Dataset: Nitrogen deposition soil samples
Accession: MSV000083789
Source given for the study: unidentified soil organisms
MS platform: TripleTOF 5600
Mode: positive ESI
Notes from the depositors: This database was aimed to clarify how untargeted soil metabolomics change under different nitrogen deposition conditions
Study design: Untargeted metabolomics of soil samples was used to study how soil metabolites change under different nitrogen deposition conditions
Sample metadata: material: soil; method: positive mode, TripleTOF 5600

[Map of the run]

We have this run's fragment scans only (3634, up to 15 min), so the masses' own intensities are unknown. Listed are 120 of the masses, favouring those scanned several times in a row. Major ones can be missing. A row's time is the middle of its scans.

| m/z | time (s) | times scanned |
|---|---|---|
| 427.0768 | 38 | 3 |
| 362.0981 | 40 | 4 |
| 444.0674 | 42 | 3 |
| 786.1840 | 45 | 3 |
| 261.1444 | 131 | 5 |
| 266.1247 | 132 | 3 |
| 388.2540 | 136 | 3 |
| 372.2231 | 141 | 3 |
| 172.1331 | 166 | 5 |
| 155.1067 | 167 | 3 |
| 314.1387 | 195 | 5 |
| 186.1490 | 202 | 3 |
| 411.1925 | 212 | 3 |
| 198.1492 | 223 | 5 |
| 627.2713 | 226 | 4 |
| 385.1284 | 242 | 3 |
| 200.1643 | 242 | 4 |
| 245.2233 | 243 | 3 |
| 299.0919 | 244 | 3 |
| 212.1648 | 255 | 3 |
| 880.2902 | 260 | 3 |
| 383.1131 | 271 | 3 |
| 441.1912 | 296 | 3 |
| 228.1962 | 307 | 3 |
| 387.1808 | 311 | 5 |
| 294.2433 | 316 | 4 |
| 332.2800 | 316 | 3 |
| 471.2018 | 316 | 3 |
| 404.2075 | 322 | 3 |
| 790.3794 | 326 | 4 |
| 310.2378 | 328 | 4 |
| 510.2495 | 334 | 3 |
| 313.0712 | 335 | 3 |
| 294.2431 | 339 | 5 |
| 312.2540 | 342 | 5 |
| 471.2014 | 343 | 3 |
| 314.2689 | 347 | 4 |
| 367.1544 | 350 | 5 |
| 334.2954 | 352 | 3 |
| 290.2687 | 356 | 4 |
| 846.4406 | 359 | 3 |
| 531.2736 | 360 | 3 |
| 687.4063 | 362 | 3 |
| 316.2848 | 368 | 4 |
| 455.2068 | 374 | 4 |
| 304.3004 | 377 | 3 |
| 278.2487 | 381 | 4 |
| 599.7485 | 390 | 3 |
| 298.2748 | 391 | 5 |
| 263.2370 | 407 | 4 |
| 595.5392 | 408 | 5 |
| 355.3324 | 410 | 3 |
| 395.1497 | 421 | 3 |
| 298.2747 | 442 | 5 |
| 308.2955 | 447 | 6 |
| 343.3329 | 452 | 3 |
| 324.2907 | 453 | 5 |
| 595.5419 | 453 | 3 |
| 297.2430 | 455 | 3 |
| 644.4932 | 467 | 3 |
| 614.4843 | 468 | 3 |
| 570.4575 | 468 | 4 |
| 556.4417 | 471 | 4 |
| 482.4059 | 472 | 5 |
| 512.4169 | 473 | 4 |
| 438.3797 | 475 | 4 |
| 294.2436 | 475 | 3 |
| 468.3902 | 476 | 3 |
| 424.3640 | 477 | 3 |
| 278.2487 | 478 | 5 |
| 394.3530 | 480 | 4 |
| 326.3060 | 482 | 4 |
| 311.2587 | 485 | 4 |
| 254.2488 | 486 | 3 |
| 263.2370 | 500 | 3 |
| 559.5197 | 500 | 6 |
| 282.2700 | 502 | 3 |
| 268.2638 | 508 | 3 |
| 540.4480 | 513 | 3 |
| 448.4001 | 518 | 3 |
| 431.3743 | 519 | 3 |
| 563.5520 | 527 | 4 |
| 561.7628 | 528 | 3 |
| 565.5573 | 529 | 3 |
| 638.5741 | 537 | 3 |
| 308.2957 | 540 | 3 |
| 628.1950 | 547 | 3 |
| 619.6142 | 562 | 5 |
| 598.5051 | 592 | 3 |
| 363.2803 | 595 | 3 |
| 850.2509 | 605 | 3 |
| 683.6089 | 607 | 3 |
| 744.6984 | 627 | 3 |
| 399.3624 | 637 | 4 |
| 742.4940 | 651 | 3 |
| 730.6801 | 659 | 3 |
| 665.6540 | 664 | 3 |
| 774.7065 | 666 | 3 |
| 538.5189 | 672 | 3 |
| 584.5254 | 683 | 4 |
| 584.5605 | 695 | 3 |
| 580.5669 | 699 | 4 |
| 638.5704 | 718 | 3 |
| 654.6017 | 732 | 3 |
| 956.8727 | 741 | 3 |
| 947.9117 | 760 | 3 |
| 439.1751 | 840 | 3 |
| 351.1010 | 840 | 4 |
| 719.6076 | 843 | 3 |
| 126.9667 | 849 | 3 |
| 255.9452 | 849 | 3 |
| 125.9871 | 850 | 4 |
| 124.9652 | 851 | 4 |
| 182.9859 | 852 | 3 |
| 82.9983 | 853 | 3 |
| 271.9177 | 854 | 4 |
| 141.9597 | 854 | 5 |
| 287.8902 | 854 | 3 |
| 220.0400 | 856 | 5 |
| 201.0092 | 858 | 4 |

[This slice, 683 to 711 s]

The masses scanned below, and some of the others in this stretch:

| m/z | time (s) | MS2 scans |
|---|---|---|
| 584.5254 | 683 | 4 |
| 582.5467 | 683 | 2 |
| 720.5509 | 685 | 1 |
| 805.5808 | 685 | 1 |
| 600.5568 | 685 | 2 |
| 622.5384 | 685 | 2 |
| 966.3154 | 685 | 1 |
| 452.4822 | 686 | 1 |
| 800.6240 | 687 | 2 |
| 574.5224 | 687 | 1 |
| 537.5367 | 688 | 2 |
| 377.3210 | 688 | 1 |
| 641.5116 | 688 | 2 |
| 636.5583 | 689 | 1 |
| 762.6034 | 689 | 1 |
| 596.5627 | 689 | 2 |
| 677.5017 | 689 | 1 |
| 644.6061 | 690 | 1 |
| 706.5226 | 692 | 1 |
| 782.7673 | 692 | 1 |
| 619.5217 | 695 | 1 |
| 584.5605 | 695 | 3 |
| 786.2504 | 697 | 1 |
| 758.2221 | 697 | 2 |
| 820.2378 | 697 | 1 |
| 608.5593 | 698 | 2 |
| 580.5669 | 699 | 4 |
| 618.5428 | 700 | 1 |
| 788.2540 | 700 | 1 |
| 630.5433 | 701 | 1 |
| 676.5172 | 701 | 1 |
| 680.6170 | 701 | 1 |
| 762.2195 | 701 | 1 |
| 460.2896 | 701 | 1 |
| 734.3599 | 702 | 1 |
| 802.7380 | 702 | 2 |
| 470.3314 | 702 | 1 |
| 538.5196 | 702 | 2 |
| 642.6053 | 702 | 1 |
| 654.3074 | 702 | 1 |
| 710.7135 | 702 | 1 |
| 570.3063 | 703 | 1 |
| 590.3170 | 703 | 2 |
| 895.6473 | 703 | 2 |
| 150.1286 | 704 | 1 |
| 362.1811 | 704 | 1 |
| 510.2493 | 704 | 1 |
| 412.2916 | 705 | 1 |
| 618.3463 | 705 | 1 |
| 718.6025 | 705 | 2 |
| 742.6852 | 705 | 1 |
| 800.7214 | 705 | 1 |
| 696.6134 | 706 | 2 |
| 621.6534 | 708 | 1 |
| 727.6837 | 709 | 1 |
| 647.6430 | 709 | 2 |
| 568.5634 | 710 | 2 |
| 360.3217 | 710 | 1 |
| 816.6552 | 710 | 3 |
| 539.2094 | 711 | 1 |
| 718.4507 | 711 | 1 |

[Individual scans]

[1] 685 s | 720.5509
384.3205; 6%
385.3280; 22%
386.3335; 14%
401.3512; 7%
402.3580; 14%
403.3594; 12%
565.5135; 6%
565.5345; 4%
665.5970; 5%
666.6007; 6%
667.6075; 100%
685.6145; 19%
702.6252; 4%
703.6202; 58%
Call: Best ion formula, uncertain: C39H79NO8P+. Some main peaks are unassigned, so the spectrum may be mixed.

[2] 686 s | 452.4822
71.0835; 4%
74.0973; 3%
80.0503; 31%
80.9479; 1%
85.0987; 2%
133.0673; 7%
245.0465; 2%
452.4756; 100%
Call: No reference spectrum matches. Ranked ion formulas (unconfirmed): C30H62NO+ 0.64. Top candidate: [M+H]+ of C30H61NO. By mass alone: 80.0503 C5H6N+, 74.0973 C4H12N+.

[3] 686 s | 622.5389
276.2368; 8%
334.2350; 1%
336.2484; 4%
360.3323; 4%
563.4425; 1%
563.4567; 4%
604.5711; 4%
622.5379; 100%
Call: Best ion formula, uncertain: C38H72NO5+. A better scan would help confirm this.

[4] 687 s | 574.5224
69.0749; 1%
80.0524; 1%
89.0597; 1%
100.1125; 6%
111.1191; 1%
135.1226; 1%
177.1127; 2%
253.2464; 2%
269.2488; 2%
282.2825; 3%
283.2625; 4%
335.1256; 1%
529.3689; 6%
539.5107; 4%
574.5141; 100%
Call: The ion is C35H69NNaO3+. Another ion of the same compound would help confirm this.
Peak formulas, by exact mass:
574.5141: C35H69NNaO3+ precursor
283.2625: C18H35O2+
282.2825: C18H36NO+
269.2488: C17H33O2+
100.1125: C6H14N+

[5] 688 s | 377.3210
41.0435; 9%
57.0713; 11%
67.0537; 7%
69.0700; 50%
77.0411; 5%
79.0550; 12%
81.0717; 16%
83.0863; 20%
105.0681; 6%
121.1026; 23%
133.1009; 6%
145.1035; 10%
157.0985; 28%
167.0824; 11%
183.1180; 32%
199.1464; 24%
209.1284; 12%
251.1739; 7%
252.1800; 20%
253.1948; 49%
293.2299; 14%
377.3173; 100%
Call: The ion is C28H41+.
Peak formulas, by exact mass:
377.3173: C28H41+ precursor
253.1948: C19H25+
183.1180: C14H15+
133.1009: C10H13+
121.1026: C9H13+
83.0863: C6H11+
79.0550: C6H7+
69.0700: C5H9+
67.0537: C5H7+
57.0713: C4H9+

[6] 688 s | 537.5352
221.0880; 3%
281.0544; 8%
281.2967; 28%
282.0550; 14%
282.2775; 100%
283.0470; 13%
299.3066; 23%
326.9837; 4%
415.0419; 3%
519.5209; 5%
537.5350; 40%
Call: [M+H]+ of C34H68N2O2; probably N-[2-(hexadecanoylamino)ethyl]hexadecanamide, CCCCCCCCCCCCCCCC(=O)NCCNC(=O)CCCCCCCCCCCCCCC or a near isomer. Likely class: Fatty Acyls.
Peak formulas, by exact mass:
537.5350: C34H69N2O2+ precursor
519.5209: C34H67N2O+
299.3066: C18H39N2O+
282.2775: C18H36NO+
281.2967: C18H37N2+

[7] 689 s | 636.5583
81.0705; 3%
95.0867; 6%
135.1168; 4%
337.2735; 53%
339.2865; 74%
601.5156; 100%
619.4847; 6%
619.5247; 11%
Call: Lipid: DG 18:1_18:2 (C39H70O5, [M+NH4]+).
Peak formulas, by exact mass:
601.5156: C39H69O4+
337.2735: C21H37O3+
95.0867: C7H11+

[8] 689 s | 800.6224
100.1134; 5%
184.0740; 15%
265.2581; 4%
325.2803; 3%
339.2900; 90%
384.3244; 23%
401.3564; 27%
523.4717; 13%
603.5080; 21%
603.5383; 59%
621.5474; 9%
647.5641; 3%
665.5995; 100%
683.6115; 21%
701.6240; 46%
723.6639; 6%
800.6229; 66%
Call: The ion is best explained as C45H86NO10+.
Peak formulas, by exact mass:
800.6229: C45H86NO10+ precursor
701.6240: C42H85O7+
621.5474: C39H73O5+
603.5383: C39H71O4+
523.4717: C33H63O4+
339.2900: C21H39O3+
100.1134: C6H14N+

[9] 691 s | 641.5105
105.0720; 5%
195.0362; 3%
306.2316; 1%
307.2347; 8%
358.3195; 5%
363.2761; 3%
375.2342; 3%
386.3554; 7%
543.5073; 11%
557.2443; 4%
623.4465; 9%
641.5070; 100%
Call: Comes out with scan 7, and together they fit one molecule, C39H70O5, as [M+NH4]+ there and [M+Na]+ here. That would make the ion C39H70NaO5+.

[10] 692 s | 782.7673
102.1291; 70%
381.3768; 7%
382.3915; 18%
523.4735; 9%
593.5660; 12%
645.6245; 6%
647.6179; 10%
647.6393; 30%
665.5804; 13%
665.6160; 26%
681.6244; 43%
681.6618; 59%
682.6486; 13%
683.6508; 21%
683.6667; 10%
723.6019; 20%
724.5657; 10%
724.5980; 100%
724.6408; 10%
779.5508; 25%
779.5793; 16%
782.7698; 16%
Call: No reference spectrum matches. Formula: undetermined. By mass alone: 102.1291 C6H16N+.

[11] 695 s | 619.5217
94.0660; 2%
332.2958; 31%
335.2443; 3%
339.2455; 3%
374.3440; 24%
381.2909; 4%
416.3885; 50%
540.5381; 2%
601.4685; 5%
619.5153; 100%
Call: Ion C41H67N2O2+, likely [M+H]+ of C41H66N2O2; structure open. Likely class: Benzene and substituted derivatives.
Candidates for C41H66N2O2 [M+H]+, with the chance of each:
CCCCCCCCCCCCCCCC(=O)N(C(=O)Nc1c(C(C)C)cccc1C(C)C)c1c(C(C)C)cccc1C(C)C (in silico): 0.16
something else: 0.84
Peak formulas, by exact mass:
619.5153: C41H67N2O2+ precursor
416.3885: C28H50NO+
381.2909: C25H37N2O+
374.3440: C25H44NO+
339.2455: C22H31N2O+
332.2958: C22H38NO+
94.0660: C6H8N+

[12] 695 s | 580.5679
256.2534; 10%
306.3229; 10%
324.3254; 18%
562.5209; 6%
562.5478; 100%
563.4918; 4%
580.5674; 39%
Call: The ion is C37H74NO3+. Some main peaks are unassigned, so the spectrum may be mixed.

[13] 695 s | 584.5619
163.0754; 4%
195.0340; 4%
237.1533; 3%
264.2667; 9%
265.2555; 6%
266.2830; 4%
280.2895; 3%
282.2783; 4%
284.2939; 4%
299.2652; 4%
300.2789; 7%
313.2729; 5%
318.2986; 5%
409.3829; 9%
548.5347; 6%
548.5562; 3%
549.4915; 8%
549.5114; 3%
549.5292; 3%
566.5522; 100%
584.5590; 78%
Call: Ion C36H74NO4+, likely [M+H]+ of C36H73NO4; structure open. Likely class: Sphingolipids.
Peak formulas, by exact mass:
584.5590: C36H74NO4+ precursor
566.5522: C36H72NO3+
318.2986: C18H40NO3+
313.2729: C19H37O3+
282.2783: C18H36NO+
265.2555: C18H33O+
264.2667: C18H34N+

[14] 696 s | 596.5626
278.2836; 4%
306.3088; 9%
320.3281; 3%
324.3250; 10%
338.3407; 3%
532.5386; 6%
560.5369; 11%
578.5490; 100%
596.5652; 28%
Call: Lipid Cer 37:1;O3 (C37H73NO4, [M+H]+); chains and positions are not fixed.
Peak formulas, by exact mass:
596.5652: C37H74NO4+ precursor
578.5490: C37H72NO3+
560.5369: C37H70NO2+
324.3250: C21H42NO+

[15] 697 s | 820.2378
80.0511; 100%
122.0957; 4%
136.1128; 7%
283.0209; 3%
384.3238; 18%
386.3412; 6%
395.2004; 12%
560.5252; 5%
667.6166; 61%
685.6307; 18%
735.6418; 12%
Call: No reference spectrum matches. Formula: undetermined. By mass alone: 136.1128 C9H14N+, 80.0511 C5H6N+.

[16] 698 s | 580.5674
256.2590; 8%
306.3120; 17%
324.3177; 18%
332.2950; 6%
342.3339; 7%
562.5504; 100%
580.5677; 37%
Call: The ion is C37H74NO3+. A better scan would help confirm this.

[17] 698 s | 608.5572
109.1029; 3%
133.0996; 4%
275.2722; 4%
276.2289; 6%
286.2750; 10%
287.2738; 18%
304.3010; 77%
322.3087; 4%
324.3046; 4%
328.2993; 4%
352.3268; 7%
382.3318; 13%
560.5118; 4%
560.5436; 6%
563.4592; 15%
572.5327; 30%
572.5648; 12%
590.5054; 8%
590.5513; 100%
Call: Likely the lipid Cer 38:2;O3 (C38H73NO4, [M+H]+).
Peak formulas, by exact mass:
590.5513: C38H72NO3+
560.5436: C37H70NO2+
382.3318: C23H44NO3+
328.2993: C23H38N+
304.3010: C21H38N+
287.2738: C21H35+
286.2750: C17H36NO2+
275.2722: C20H35+

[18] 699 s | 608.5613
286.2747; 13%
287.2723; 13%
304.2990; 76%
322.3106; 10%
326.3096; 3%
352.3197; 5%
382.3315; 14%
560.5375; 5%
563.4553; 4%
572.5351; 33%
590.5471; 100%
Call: Likely the lipid Cer 38:2;O3 (C38H73NO4, [M+H]+).
Peak formulas, by exact mass:
590.5471: C38H72NO3+
560.5375: C37H70NO2+
382.3315: C23H44NO3+
352.3197: C22H42NO2+
322.3106: C21H40NO+
304.2990: C21H38N+
287.2723: C21H35+
286.2747: C17H36NO2+

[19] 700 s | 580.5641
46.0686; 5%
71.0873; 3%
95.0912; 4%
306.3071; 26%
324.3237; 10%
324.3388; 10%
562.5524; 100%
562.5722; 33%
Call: Tentatively the lipid Cer 37:1;O2 (C37H73NO3, [M+H]+).
Peak formulas, by exact mass:
562.5524: C37H72NO2+
324.3237: C21H42NO+

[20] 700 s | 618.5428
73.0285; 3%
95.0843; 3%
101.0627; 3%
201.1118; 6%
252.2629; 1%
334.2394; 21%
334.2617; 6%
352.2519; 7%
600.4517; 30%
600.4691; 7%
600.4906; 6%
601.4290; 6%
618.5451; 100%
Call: The ion is C37H73NNaO4+. Another ion of the same compound would help confirm this.

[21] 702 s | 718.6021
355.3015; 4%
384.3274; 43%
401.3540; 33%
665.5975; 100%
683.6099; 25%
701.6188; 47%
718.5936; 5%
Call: Best ion formula, uncertain: C42H81NNaO6+. Another ion of the same compound would help confirm this.

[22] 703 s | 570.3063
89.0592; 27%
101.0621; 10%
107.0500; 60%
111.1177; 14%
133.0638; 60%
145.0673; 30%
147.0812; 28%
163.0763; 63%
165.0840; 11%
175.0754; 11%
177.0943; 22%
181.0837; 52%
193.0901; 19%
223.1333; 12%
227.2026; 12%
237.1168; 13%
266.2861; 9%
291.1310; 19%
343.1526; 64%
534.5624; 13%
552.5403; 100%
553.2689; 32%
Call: Best ion formula, uncertain: C32H44NO8+. Another ion of the same compound would help confirm this.
Peak formulas, by exact mass:
343.1526: C20H23O5+
266.2861: C18H36N+
227.2026: C14H27O2+
223.1333: C13H19O3+
175.0754: C11H11O2+
163.0763: C10H11O2+
147.0812: C10H11O+
133.0638: C9H9O+
111.1177: C8H15+
107.0500: C7H7O+

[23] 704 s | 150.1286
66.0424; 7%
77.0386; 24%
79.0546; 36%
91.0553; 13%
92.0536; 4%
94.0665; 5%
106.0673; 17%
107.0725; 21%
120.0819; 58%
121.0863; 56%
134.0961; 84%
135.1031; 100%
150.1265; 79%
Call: The ion is C10H16N+.
Peak formulas, by exact mass:
150.1265: C10H16N+ precursor
134.0961: C9H12N+
120.0819: C8H10N+
94.0665: C6H8N+
91.0553: C7H7+
79.0546: C6H7+
77.0386: C6H5+

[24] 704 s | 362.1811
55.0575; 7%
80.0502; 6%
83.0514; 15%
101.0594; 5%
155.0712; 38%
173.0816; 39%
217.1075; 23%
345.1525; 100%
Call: Ion C16H28NO8+, likely [M+NH4]+ of C16H24O8; structure open. Likely class: Carboxylic acids and derivatives.
Candidates for C16H24O8 [M+NH4]+, with the chance of each:
1,4,11,14-tetraoxacycloicosane-5,10,15,20-tetrone, O=C1CCCCC(=O)OCCOC(=O)CCCCC(=O)OCCO1: 0.33
1,6,11,16-tetraoxacycloicosane-2,5,12,15-tetrone, O=C1CCC(=O)OCCCCOC(=O)CCC(=O)OCCCCO1: 0.03
something else: 0.64
Peak formulas, by exact mass:
345.1525: C16H25O8+
217.1075: C10H17O5+
173.0816: C8H13O4+
155.0712: C8H11O3+
101.0594: C5H9O2+

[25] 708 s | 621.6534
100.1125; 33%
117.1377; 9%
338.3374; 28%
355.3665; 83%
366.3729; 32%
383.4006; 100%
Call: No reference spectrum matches. Formula: undetermined. By mass alone: 117.1377 C6H17N2+, 100.1125 C6H14N+.

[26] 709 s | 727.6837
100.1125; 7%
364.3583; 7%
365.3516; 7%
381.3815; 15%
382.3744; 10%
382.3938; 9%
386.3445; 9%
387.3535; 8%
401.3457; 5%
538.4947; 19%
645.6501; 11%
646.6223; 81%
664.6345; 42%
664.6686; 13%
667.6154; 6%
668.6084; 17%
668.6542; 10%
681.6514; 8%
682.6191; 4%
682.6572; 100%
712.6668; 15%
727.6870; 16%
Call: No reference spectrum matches. Formula: undetermined. Losses from the precursor: C3H9N to 668.6084. By mass alone: 100.1125 C6H14N+.

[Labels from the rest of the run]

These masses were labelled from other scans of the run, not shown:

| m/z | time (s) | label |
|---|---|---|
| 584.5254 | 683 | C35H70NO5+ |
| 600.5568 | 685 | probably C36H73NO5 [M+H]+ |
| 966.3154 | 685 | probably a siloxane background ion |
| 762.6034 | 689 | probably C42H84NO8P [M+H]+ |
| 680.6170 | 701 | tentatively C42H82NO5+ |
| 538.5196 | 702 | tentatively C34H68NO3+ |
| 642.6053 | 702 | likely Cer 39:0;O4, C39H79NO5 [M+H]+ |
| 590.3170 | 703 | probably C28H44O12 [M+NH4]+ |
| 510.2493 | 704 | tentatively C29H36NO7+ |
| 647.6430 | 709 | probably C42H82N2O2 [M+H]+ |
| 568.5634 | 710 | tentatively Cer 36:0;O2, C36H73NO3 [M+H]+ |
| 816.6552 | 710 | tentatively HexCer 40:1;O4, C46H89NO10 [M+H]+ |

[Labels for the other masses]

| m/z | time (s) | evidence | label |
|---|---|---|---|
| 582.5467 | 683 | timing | probably [M+H-H2O]+ of the molecule that gives 600.5568 (C36H73NO5) |
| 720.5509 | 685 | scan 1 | tentatively C39H79NO8P+ (the spectrum may be mixed) |
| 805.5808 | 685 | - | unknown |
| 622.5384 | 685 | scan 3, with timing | tentatively C38H72NO5+, though it may just be [M+Na]+ of the molecule that gives 600.5568 (C36H73NO5) |
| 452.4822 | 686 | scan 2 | unknown |
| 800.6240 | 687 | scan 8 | C45H86NO10+ |
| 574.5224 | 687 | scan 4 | probably C35H69NNaO3+ |
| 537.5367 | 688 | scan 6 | likely N-[2-(hexadecanoylamino)ethyl]hexadecanamide or an isomer, C34H68N2O2 [M+H]+, usually a lab contaminant |
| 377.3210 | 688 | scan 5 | C28H41+ |
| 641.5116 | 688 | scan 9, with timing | probably [M+Na]+ of the molecule that gives 636.5583 (DG 18:1_18:2) |
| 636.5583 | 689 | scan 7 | DG 18:1_18:2, C39H70O5 [M+NH4]+ |
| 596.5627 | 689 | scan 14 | Cer 37:1;O3, C37H73NO4 [M+H]+ |
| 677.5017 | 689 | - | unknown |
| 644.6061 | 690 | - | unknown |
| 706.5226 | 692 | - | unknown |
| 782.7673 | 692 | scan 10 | unknown |
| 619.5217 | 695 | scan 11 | probably C41H66N2O2 [M+H]+ |
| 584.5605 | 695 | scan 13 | probably C36H73NO4 [M+H]+ |
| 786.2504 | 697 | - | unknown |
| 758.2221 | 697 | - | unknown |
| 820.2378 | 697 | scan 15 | unknown |
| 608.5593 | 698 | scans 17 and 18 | likely Cer 38:2;O3, C38H73NO4 [M+H]+ |
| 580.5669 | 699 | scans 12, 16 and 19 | tentatively Cer 37:1;O2, C37H73NO3 [M+H]+ |
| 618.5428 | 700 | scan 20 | probably C37H73NNaO4+ |
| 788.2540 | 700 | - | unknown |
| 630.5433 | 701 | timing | probably [M+Na]+ of the molecule that gives 608.5593 (likely Cer 38:2;O3) |
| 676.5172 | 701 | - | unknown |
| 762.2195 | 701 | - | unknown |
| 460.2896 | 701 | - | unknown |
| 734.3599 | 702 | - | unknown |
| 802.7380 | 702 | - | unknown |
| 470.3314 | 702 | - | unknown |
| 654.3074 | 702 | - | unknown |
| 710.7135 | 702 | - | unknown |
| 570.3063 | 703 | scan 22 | tentatively C32H44NO8+ |
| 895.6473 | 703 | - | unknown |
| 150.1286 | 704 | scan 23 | C10H16N+ |
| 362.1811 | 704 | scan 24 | probably C16H24O8 [M+NH4]+ |
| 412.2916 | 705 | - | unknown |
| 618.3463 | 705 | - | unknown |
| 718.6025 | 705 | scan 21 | tentatively C42H81NNaO6+ |
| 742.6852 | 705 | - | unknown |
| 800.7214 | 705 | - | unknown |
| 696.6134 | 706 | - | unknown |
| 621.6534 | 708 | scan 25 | unknown |
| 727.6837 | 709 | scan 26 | unknown |
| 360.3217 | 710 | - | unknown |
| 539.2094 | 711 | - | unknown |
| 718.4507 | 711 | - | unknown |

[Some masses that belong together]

- At 685 s, 2 masses probably come from one molecule, C36H73NO5: 600.5568 [M+H]+ and 582.5467 [M+H-H2O]+.
- At 689 s, 2 masses probably come from one molecule, DG 18:1_18:2 (C39H70O5): 636.5583 [M+NH4]+ and 641.5116 [M+Na]+.
- At 698 s, 2 masses probably come from one molecule, likely Cer 38:2;O3 (C38H73NO4): 608.5593 [M+H]+ and 630.5433 [M+Na]+.